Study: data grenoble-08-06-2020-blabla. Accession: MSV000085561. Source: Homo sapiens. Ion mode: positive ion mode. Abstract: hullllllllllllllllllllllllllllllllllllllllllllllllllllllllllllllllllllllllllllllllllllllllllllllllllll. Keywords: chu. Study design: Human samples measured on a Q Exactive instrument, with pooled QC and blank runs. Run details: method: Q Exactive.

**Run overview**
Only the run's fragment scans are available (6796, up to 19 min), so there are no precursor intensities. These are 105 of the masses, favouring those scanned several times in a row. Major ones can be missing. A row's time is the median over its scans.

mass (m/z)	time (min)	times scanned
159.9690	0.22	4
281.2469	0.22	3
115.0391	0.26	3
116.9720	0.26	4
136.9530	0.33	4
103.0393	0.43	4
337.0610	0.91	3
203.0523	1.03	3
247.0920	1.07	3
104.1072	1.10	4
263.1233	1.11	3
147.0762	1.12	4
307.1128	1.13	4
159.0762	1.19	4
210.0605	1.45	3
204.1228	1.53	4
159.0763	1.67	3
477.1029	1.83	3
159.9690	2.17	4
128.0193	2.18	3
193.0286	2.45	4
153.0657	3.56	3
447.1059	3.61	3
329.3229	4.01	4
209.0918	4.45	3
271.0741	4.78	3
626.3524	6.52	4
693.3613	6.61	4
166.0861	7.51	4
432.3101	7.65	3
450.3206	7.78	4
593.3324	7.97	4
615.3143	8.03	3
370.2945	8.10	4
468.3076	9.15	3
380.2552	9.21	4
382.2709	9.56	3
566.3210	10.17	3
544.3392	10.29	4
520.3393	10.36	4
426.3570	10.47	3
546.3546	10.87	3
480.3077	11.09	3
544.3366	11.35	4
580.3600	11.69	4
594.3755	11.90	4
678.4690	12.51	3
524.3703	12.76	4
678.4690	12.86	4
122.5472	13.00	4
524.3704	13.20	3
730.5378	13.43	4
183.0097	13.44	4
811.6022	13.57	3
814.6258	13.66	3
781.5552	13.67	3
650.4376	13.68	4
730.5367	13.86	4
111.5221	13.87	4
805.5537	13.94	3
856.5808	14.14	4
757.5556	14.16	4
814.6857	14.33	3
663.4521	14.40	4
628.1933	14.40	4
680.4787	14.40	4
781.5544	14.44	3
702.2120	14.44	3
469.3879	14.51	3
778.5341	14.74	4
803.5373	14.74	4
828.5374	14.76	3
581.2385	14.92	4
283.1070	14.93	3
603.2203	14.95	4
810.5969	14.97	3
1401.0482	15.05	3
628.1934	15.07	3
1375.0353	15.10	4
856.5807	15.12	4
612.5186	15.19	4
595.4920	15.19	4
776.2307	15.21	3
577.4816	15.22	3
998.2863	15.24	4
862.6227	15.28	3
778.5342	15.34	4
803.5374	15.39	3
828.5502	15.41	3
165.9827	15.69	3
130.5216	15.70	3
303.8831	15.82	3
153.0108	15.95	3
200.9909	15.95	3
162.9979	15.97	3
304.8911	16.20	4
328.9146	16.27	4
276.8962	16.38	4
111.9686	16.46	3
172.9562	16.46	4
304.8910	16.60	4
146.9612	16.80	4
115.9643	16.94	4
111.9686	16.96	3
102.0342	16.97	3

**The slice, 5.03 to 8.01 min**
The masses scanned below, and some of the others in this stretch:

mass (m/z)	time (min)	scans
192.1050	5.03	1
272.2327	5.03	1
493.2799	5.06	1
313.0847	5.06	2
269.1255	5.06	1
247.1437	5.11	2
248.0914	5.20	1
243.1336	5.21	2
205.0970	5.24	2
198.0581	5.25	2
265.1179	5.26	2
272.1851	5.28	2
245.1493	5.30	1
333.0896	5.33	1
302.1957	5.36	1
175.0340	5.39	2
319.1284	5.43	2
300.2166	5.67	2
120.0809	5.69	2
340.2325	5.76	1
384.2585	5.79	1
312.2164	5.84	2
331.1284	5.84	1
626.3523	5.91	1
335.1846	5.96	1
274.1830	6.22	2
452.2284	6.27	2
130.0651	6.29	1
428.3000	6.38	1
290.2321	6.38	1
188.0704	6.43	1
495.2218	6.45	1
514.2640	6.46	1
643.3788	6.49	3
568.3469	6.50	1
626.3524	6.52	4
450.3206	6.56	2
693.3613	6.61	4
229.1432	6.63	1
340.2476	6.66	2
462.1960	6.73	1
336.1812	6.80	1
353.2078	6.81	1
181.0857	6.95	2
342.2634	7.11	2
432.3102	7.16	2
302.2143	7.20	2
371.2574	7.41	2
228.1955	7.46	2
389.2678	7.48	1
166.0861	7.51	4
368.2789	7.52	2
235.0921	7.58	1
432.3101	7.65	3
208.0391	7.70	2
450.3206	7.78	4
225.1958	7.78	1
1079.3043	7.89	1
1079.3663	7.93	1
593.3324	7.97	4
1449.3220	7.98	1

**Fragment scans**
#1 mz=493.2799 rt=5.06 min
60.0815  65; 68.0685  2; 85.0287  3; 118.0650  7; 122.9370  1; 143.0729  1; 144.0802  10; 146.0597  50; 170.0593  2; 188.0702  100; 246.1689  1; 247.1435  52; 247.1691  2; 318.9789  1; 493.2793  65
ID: Composition C28H37N4O4+; not identified further. Confidence 0.97.
Peak assignments:
  493.2793: precursor
  188.0702: C11H10NO2+
  146.0597: C9H8NO+
  144.0802: C10H10N+
  118.0650: C8H8N+
  60.0815: C3H10N+

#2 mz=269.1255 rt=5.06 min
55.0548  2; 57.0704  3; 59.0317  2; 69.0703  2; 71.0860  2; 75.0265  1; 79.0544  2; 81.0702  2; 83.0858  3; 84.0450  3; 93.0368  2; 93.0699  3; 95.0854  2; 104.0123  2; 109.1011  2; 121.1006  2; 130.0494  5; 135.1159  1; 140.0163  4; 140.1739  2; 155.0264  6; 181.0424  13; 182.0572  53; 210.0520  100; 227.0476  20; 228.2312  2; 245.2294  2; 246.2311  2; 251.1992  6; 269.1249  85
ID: Likely Hypaphorine, C[N+](C)(C)C(Cc1c[nH]c2ccccc12)C(=O)O (C14H18N2O2, [M+Na]+). Confidence 0.76.
Peak assignments:
  269.1249: precursor
  210.0520: C11H9NNaO2+ loss of C3H9N
  182.0572: C10H9NNaO+ loss of C4H9NO
Possible structures (probability):
  Hypaphorine, C[N+](C)(C)C(Cc1c[nH]c2ccccc12)C(=O)O as [M+Na]+, p=0.76
  3-(1H-indol-3-yl)-2-(propylamino)propanoic acid, CCCNC(Cc1c[nH]c2ccccc12)C(=O)O as [M+Na]+, p=0.07
  not listed, p=0.17

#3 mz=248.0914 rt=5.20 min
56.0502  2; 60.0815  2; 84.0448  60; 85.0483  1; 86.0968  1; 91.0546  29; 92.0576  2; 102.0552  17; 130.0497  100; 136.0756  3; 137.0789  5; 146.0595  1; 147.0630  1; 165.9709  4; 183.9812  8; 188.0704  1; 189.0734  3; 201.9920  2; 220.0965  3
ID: Tentatively N-Phenylacetylglutamic acid, O=C(O)CCC(NC(=O)Cc1ccccc1)C(=O)O or a related isomer (C13H15NO5, [M+H-H2O]+). Confidence 0.61. Likely class: Carboxylic acids and derivatives.
Peak assignments:
  130.0497: C5H8NO3+
  102.0552: C4H8NO2+
  91.0546: C7H7+
  84.0448: C4H6NO+
Possible structures for C13H15NO5 [M+H-H2O]+ (probability):
  N-Phenylacetylglutamic acid, O=C(O)CCC(NC(=O)Cc1ccccc1)C(=O)O, p=0.44
  not listed, p=0.56

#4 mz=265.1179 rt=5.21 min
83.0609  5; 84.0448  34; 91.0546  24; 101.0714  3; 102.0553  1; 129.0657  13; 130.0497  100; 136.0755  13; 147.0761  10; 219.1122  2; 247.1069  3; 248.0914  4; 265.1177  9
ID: Phenylacetylglutamine, C13H16N2O4, [M+H]+, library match (level 2). SMILES NC(=O)CCC(NC(=O)Cc1ccccc1)C(=O)O.
Peak assignments:
  265.1177: precursor
  248.0914: C13H14NO4+ loss of NH3
  219.1122: C12H15N2O2+ loss of CH2O2
  147.0761: C5H11N2O3+
  136.0755: C8H10NO+
  130.0497: C5H8NO3+
  129.0657: C5H9N2O2+
  102.0553: C4H8NO2+
  101.0714: C4H9N2O+
  91.0546: C7H7+ benzyl/tropylium
  84.0448: C4H6NO+
  83.0609: C4H7N2+

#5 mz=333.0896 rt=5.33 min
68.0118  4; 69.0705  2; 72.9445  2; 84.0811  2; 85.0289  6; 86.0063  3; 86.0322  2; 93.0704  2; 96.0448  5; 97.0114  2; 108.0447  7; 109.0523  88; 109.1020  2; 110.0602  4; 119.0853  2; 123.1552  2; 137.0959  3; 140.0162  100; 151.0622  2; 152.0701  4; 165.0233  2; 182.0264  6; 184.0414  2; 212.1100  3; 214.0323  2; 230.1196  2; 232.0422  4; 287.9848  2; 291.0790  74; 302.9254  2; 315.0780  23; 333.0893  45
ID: C16H17N2O4S+; most likely C16H16N2O4S as [M+H]+. No structure assigned. Confidence 0.98.
Peak assignments:
  333.0893: precursor
  182.0264: C8H8NO2S+
  152.0701: C8H10NO2+
  140.0162: C6H6NOS+
  109.0523: C6H7NO+•
  108.0447: C6H6NO+
  96.0448: C5H6NO+
  85.0289: C4H5O2+

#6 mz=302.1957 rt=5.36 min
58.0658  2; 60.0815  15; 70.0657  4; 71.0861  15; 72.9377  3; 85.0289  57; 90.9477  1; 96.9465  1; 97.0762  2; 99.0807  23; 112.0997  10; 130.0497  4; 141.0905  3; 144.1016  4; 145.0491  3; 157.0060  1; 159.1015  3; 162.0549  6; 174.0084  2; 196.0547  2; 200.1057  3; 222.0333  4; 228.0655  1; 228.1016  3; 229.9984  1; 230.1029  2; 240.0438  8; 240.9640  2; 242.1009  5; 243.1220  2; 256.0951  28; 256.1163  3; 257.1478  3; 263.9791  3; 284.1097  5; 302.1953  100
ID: acylcarnitine; CAR 8:1;O; C15H27NO5; [M+H]+.
Peak assignments:
  302.1953: precursor
  162.0549: C9H8NO2+
  159.1015: C8H15O3+
  145.0491: C6H9O4+
  144.1016: C7H14NO2+
  141.0905: C8H13O2+
  130.0497: C5H8NO3+
  99.0807: C6H11O+
  85.0289: C4H5O2+
  71.0861: C5H11+
  70.0657: C4H8N+
  60.0815: C3H10N+

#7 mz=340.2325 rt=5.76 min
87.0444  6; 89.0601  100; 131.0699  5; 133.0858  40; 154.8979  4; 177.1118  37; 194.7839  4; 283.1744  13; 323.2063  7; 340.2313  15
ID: C15H34NO7+; most likely C15H30O7 as [M+NH4]+. No structure assigned. Confidence 0.94.
Peak assignments:
  340.2313: precursor
  323.2063: C15H31O7+ loss of NH3
  177.1118: C8H17O4+
  133.0858: C6H13O3+
  131.0699: C6H11O3+
  89.0601: C4H9O2+
  87.0444: C4H7O2+
Possible structures for C15H30O7 [M+NH4]+ (probability):
  C=C(C)OCCOCCOCCOCCOCCOCCO, p=0.17
  CC=COCCOCCOCCOCCOCCOCCO, p=0.09
  CC1(C)OCCOCCOCCOCCOCCOCCO1 (in silico), p=0.05
  not listed, p=0.69

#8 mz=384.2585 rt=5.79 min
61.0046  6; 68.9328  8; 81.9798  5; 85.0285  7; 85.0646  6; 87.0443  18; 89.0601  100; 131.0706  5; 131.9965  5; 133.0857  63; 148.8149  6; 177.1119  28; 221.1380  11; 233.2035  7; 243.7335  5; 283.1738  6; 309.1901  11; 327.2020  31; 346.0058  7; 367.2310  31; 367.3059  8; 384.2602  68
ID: C17H38NO8+; most likely C17H34O8 as [M+NH4]+. No structure assigned. Confidence 0.89.
Peak assignments:
  384.2602: precursor
  327.2020: C14H31O8+ loss of C3H7N
  221.1380: C10H21O5+
  177.1119: C8H17O4+
  133.0857: C6H13O3+
  131.0706: C6H11O3+
  89.0601: C4H9O2+
  87.0443: C4H7O2+
  85.0646: C5H9O+
  85.0285: C4H5O2+
Possible structures for C17H34O8 [M+NH4]+ (probability):
  C=C(C)OCCOCCOCCOCCOCCOCCOCCO, p=0.20
  CC1(C)OCCOCCOCCOCCOCCOCCOCCO1 (in silico), p=0.15
  not listed, p=0.65

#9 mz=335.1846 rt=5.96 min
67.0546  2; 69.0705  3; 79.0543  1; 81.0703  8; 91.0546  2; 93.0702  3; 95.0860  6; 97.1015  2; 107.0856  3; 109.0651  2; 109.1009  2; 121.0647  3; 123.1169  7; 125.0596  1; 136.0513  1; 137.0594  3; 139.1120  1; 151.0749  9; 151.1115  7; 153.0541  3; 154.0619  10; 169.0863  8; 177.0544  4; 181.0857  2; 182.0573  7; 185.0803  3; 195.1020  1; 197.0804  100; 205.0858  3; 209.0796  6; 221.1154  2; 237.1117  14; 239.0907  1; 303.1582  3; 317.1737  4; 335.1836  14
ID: Composition C19H27O5+; not identified further. Confidence 1.00.
Peak assignments:
  335.1836: precursor
  237.1117: C13H17O4+ loss of C6H10O
  197.0804: C10H13O4+
  177.0544: C10H9O3+
  169.0863: C9H13O3+
  154.0619: C8H10O3+•
  151.1115: C10H15O+
  151.0749: C9H11O2+
  123.1169: C9H15+
  95.0860: C7H11+
  81.0703: C6H9+

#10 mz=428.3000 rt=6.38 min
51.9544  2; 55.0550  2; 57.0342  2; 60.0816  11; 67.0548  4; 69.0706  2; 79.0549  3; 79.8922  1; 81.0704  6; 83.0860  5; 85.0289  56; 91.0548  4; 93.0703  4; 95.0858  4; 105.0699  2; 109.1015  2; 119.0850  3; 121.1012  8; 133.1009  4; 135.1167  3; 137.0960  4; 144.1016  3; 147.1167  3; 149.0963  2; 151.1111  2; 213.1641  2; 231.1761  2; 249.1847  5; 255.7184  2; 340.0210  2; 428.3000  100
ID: Fragments are those of a acylcarnitine. Mass fits CAR 16:2;O2, C23H41NO6, as [M+H]+. The places of the oxygens and of any double bond are not determined.
Peak assignments:
  428.3000: precursor
  249.1847: C16H25O2+
  213.1641: C16H21+
  147.1167: C11H15+
  144.1016: C7H14NO2+
  137.0960: C9H13O+
  135.1167: C10H15+
  133.1009: C10H13+
  121.1012: C9H13+
  119.0850: C9H11+
  109.1015: C8H13+
  95.0858: C7H11+
  93.0703: C7H9+
  91.0548: C7H7+
  85.0289: C4H5O2+
  83.0860: C6H11+
  81.0704: C6H9+
  79.0549: C6H7+
  67.0548: C5H7+
  60.0816: C3H10N+
  55.0550: C4H7+

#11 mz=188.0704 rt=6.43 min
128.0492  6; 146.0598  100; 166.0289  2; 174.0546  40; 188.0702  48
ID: Composition C11H10NO2+; not identified further. Confidence 1.00.
Peak assignments:
  188.0702: precursor
  174.0546: C10H8NO2+ loss of CH2
  146.0598: C9H8NO+ loss of C2H2O
  128.0492: C9H6N+ loss of C2H4O2

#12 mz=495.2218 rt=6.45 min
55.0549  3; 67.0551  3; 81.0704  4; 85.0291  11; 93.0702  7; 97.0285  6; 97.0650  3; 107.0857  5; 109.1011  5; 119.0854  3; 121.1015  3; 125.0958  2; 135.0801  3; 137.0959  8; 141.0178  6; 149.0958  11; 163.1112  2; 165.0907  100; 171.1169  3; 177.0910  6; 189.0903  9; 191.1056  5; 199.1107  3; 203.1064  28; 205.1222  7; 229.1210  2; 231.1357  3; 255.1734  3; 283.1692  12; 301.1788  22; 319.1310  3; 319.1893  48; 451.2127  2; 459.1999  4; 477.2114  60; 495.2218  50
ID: Composition C25H35O10+; not identified further. Confidence 0.94.
Peak assignments:
  495.2218: precursor
  477.2114: C25H33O9+ loss of H2O
  283.1692: C19H23O2+
  205.1222: C13H17O2+
  203.1064: C13H15O2+
  177.0910: C11H13O2+
  165.0907: C10H13O2+
  149.0958: C10H13O+
  141.0178: C6H5O4+
  137.0959: C9H13O+
  109.1011: C8H13+
  107.0857: C8H11+
  97.0285: C5H5O2+
  93.0702: C7H9+
  85.0291: C4H5O2+

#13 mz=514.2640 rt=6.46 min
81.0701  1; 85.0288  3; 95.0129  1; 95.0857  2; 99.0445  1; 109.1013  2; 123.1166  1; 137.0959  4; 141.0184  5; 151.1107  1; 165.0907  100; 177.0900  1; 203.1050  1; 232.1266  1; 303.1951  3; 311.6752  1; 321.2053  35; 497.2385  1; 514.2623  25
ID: C25H40NO10+; most likely C25H36O10 as [M+NH4]+. No structure assigned. Confidence 0.97. Likely class: Organooxygen compounds.
Peak assignments:
  514.2623: precursor
  165.0907: C10H13O2+
  141.0184: C6H5O4+
Possible structures for C25H36O10 [M+NH4]+ (probability):
  alpha-CMBHC glucuronide, Cc1c(C)c2c(c(C)c1OC1OC(C(=O)O)C(O)C(O)C1O)CCC(C)(CCCC(C)C(=O)O)O2, p=0.16
  not listed, p=0.84

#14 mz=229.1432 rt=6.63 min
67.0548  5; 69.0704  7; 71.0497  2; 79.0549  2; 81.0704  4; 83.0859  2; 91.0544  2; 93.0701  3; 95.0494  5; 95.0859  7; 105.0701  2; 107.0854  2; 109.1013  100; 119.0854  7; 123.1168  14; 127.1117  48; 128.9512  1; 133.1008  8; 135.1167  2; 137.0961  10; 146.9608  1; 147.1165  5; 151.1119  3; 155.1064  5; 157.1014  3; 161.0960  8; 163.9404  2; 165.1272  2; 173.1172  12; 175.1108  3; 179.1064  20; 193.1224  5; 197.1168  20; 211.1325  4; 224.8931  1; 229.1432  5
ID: C12H21O4+; most likely C12H20O4 as [M+H]+. No structure assigned. Confidence 0.99.
Peak assignments:
  229.1432: precursor
  211.1325: C12H19O3+ loss of H2O
  197.1168: C11H17O3+ loss of CH4O
  193.1224: C12H17O2+ loss of 2 H2O
  179.1064: C11H15O2+
  173.1172: C9H17O3+ loss of C3H4O
  161.0960: C11H13O+
  155.1064: C9H15O2+ loss of C3H6O2
  147.1165: C11H15+
  137.0961: C9H13O+ loss of C3H8O3
  133.1008: C10H13+
  127.1117: C8H15O+
  123.1168: C9H15+
  119.0854: C9H11+
  109.1013: C8H13+
  95.0859: C7H11+
  95.0494: C6H7O+
  81.0704: C6H9+
  69.0704: C5H9+
  67.0548: C5H7+

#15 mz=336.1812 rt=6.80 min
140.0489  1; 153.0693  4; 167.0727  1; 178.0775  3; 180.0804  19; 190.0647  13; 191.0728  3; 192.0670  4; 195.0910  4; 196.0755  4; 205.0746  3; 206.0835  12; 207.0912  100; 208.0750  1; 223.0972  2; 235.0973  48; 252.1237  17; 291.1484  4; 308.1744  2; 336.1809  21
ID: Likely N-[[4-[2-(2H-tetrazol-5-yl)phenyl]phenyl]methyl]pentanamide, CCCCC(=O)NCc1ccc(-c2ccccc2-c2nn[nH]n2)cc1 (C19H21N5O, [M+H]+). Confidence 0.74.
Peak assignments:
  336.1809: precursor
  235.0973: C14H11N4+
  207.0912: C14H11N2+
  206.0835: C14H10N2+•
  195.0910: C13H11N2+
  190.0647: C14H8N+
  180.0804: C13H10N+
  153.0693: C12H9+
Possible structures for C19H21N5O [M+H]+ (probability):
  N-[[4-[2-(2H-tetrazol-5-yl)phenyl]phenyl]methyl]pentanamide, CCCCC(=O)NCc1ccc(-c2ccccc2-c2nn[nH]n2)cc1, p=0.74
  not listed, p=0.26

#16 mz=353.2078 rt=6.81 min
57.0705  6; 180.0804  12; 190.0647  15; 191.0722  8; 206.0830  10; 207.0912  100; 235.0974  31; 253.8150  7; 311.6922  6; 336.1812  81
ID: Appears at about the same time as scan 15, and the two masses fit one molecule, C19H21N5O, as [M+H]+ there and [M+NH4]+ here. The ion is then C19H25N6O+.
Peak assignments:
  235.0974: C14H11N4+
  207.0912: C14H11N2+
  190.0647: C14H8N+
  180.0804: C13H10N+
  57.0705: C4H9+

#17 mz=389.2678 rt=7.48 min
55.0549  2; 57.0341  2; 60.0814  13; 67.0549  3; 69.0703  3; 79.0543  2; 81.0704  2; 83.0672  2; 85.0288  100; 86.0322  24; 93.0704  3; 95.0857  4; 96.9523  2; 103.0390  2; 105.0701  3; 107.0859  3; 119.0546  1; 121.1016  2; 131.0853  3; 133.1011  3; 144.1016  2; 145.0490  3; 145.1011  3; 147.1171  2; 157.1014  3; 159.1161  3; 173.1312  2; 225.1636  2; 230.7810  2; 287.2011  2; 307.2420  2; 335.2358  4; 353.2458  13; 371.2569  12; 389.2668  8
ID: Composition C24H37O4+; not identified further. Confidence 1.00. Likely class: Steroids and steroid derivatives.
Peak assignments:
  389.2668: precursor
  85.0288: C4H5O2+

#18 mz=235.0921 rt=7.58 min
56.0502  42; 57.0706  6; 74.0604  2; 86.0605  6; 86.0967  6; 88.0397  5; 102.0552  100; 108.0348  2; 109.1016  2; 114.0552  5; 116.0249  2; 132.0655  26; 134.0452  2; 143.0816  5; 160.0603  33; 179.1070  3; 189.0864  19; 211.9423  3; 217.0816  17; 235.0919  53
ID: Likely Ethylenediaminetriacetic acid, O=C(O)CNCCN(CC(=O)O)CC(=O)O (C8H14N2O6, [M+H]+). Confidence 0.71. Likely class: Carboxylic acids and derivatives.
Peak assignments:
  235.0919: precursor
  217.0816: C8H13N2O5+ loss of H2O
  189.0864: C7H13N2O4+ loss of CH2O2
  160.0603: C6H10NO4+ loss of C2H5NO2
  143.0816: C6H11N2O2+ loss of C2H4O4
  132.0655: C5H10NO3+
  114.0552: C5H8NO2+
  102.0552: C4H8NO2+
  88.0397: C3H6NO2+
  86.0967: C5H12N+
  86.0605: C4H8NO+
  57.0706: C4H9+
  56.0502: C3H6N+
Possible structures for C8H14N2O6 [M+H]+ (probability):
  Ethylenediaminetriacetic acid, O=C(O)CNCCN(CC(=O)O)CC(=O)O, p=0.71
  not listed, p=0.29

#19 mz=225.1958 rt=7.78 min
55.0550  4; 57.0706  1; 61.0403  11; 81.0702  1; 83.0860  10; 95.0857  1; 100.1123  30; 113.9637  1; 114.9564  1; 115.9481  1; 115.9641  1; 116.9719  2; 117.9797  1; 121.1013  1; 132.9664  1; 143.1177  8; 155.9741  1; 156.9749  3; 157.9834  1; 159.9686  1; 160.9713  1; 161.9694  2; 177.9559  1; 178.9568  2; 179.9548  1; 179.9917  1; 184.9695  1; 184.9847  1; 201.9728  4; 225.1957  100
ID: Dicyclohexylurea, O=C(NC1CCCCC1)NC1CCCCC1; C13H24N2O, [M+H]+. No standard was run. Confidence 0.96. Likely class: Organic carbonic acids and derivatives.
Peak assignments:
  225.1957: precursor
  143.1177: C7H15N2O+ loss of C6H10
  100.1123: C6H14N+
  83.0860: C6H11+
  55.0550: C4H7+
Possible structures for C13H24N2O [M+H]+ (probability):
  Dicyclohexylurea, O=C(NC1CCCCC1)NC1CCCCC1, p=0.96
  not listed, p=0.04

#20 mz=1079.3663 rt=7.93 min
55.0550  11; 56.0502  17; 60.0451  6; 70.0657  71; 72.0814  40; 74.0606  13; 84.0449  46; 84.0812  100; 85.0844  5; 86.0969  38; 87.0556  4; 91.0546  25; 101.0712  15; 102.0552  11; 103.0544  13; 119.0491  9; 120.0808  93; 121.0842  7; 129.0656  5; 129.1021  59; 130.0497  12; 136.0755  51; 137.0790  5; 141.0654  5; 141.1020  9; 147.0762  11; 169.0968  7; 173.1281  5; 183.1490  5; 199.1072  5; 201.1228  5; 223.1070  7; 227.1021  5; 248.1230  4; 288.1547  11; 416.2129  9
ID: Fragments with one fitting formula: 147.0762 C5H11N2O3+, 141.1020 C7H13N2O+, 136.0755 C8H10NO+, 130.0497 C5H8NO3+, 129.1021 C6H13N2O+, 129.0656 C5H9N2O2+, 120.0808 C8H10N+, 119.0491 C8H7O+, 103.0544 C8H7+, 102.0552 C4H8NO2+, 101.0712 C4H9N2O+, 91.0546 C7H7+, 86.0969 C5H12N+, 84.0812 C5H10N+, 84.0449 C4H6NO+, 74.0606 C3H8NO+, 72.0814 C4H10N+, 70.0657 C4H8N+. Possible markers: 136.0755 (tyrosine immonium), 120.0808 (phenylalanine immonium), 91.0546 (benzyl or tropylium).

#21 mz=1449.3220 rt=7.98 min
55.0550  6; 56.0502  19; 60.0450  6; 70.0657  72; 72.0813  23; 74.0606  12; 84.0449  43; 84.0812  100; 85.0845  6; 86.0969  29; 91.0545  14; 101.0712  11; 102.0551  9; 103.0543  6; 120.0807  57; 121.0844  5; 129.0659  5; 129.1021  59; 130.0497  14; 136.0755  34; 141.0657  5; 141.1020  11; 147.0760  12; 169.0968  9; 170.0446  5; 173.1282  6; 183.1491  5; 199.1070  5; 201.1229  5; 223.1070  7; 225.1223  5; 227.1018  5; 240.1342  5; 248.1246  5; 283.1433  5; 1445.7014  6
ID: Fragments with one fitting formula: 141.1020 C7H13N2O+, 136.0755 C8H10NO+, 130.0497 C5H8NO3+, 129.1021 C6H13N2O+, 120.0807 C8H10N+, 103.0543 C8H7+, 102.0551 C4H8NO2+, 101.0712 C4H9N2O+, 91.0545 C7H7+, 86.0969 C5H12N+, 84.0812 C5H10N+, 84.0449 C4H6NO+, 74.0606 C3H8NO+, 72.0813 C4H10N+, 70.0657 C4H8N+, 60.0450 C2H6NO+. Possible markers: 136.0755 (tyrosine immonium), 120.0807 (phenylalanine immonium), 86.0969 (leucine or isoleucine immonium).

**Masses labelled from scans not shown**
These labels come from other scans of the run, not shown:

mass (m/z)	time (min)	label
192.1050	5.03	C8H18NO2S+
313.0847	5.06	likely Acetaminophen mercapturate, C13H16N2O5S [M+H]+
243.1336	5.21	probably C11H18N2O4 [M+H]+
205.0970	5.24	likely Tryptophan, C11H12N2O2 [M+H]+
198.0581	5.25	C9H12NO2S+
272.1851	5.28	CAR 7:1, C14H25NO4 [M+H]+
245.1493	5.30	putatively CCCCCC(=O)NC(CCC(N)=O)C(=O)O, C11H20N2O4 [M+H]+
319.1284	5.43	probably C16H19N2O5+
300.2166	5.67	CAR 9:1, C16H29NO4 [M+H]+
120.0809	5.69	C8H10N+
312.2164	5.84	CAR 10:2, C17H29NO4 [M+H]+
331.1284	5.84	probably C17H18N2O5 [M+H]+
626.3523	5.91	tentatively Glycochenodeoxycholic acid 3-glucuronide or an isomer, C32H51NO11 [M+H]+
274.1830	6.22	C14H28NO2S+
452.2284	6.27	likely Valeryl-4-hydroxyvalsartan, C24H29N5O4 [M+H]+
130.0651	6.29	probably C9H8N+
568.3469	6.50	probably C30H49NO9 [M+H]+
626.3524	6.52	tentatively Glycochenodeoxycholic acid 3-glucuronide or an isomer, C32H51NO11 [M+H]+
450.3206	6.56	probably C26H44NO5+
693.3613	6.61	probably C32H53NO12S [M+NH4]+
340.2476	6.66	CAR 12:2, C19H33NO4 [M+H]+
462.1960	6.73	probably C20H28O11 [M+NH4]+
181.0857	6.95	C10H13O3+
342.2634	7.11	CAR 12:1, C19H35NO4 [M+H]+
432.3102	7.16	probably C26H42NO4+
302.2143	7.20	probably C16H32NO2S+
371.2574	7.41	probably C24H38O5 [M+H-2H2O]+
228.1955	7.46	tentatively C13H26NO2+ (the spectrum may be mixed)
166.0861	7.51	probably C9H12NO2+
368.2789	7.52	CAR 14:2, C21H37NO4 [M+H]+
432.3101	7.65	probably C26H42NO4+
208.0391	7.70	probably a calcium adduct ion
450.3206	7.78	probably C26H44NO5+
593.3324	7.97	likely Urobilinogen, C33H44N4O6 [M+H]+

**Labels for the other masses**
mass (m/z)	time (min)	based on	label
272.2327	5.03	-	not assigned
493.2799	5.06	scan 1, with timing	probably [2M+H]+ of the molecule that gives 269.1255 (likely Hypaphorine)
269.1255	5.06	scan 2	likely Hypaphorine, C14H18N2O2 [M+Na]+
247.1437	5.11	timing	probably [M+H]+ of the molecule that gives 269.1255 (likely Hypaphorine)
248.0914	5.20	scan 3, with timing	tentatively N-Phenylacetylglutamic acid or an isomer, C13H15NO5 [M+H-H2O]+, though it may just be [M+H-NH3]+ of the molecule that gives 265.1179 (putatively Phenylacetylglutamine)
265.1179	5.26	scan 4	putatively Phenylacetylglutamine, C13H16N2O4 [M+H]+
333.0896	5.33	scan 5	probably C16H16N2O4S [M+H]+
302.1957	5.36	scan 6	CAR 8:1;O, C15H27NO5 [M+H]+
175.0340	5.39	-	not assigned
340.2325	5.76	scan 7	probably C15H30O7 [M+NH4]+
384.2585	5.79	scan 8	probably C17H34O8 [M+NH4]+
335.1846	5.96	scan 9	C19H27O5+
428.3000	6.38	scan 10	CAR 16:2;O2, C23H41NO6 [M+H]+
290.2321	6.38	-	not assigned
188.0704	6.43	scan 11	C11H10NO2+
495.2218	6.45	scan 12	C25H35O10+
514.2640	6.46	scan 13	probably C25H36O10 [M+NH4]+
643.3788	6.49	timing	probably [M+NH4]+ of the molecule that gives 626.3524 (tentatively Glycochenodeoxycholic acid 3-glucuronide or an isomer)
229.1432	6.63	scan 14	probably C12H20O4 [M+H]+
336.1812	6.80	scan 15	likely N-[[4-[2-(2H-tetrazol-5-yl)phenyl]phenyl]methyl]pentanamide, C19H21N5O [M+H]+
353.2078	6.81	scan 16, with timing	probably [M+NH4]+ of the molecule that gives 336.1812 (C19H21N5O)
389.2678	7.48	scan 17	C24H37O4+
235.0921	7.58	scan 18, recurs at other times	likely Ethylenediaminetriacetic acid, C8H14N2O6 [M+H]+ (perhaps background, or a peak's tail)
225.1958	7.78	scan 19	Dicyclohexylurea, C13H24N2O [M+H]+, usually a lab contaminant
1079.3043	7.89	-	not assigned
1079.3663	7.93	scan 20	not assigned
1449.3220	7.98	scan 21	not assigned

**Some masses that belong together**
- At 5.06 min, 3 masses probably come from one molecule, likely Hypaphorine (C14H18N2O2): 269.1255 [M+Na]+, 247.1437 [M+H]+ and 493.2799 [2M+H]+.
- At 6.52 min, 2 masses probably come from one molecule, tentatively Glycochenodeoxycholic acid 3-glucuronide or an isomer (C32H51NO11): 626.3524 [M+H]+ and 643.3788 [M+NH4]+.
- At 6.80 min, 2 masses probably come from one molecule, likely N-[[4-[2-(2H-tetrazol-5-yl)phenyl]phenyl]methyl]pentanamide (C19H21N5O): 336.1812 [M+H]+ and 353.2078 [M+NH4]+.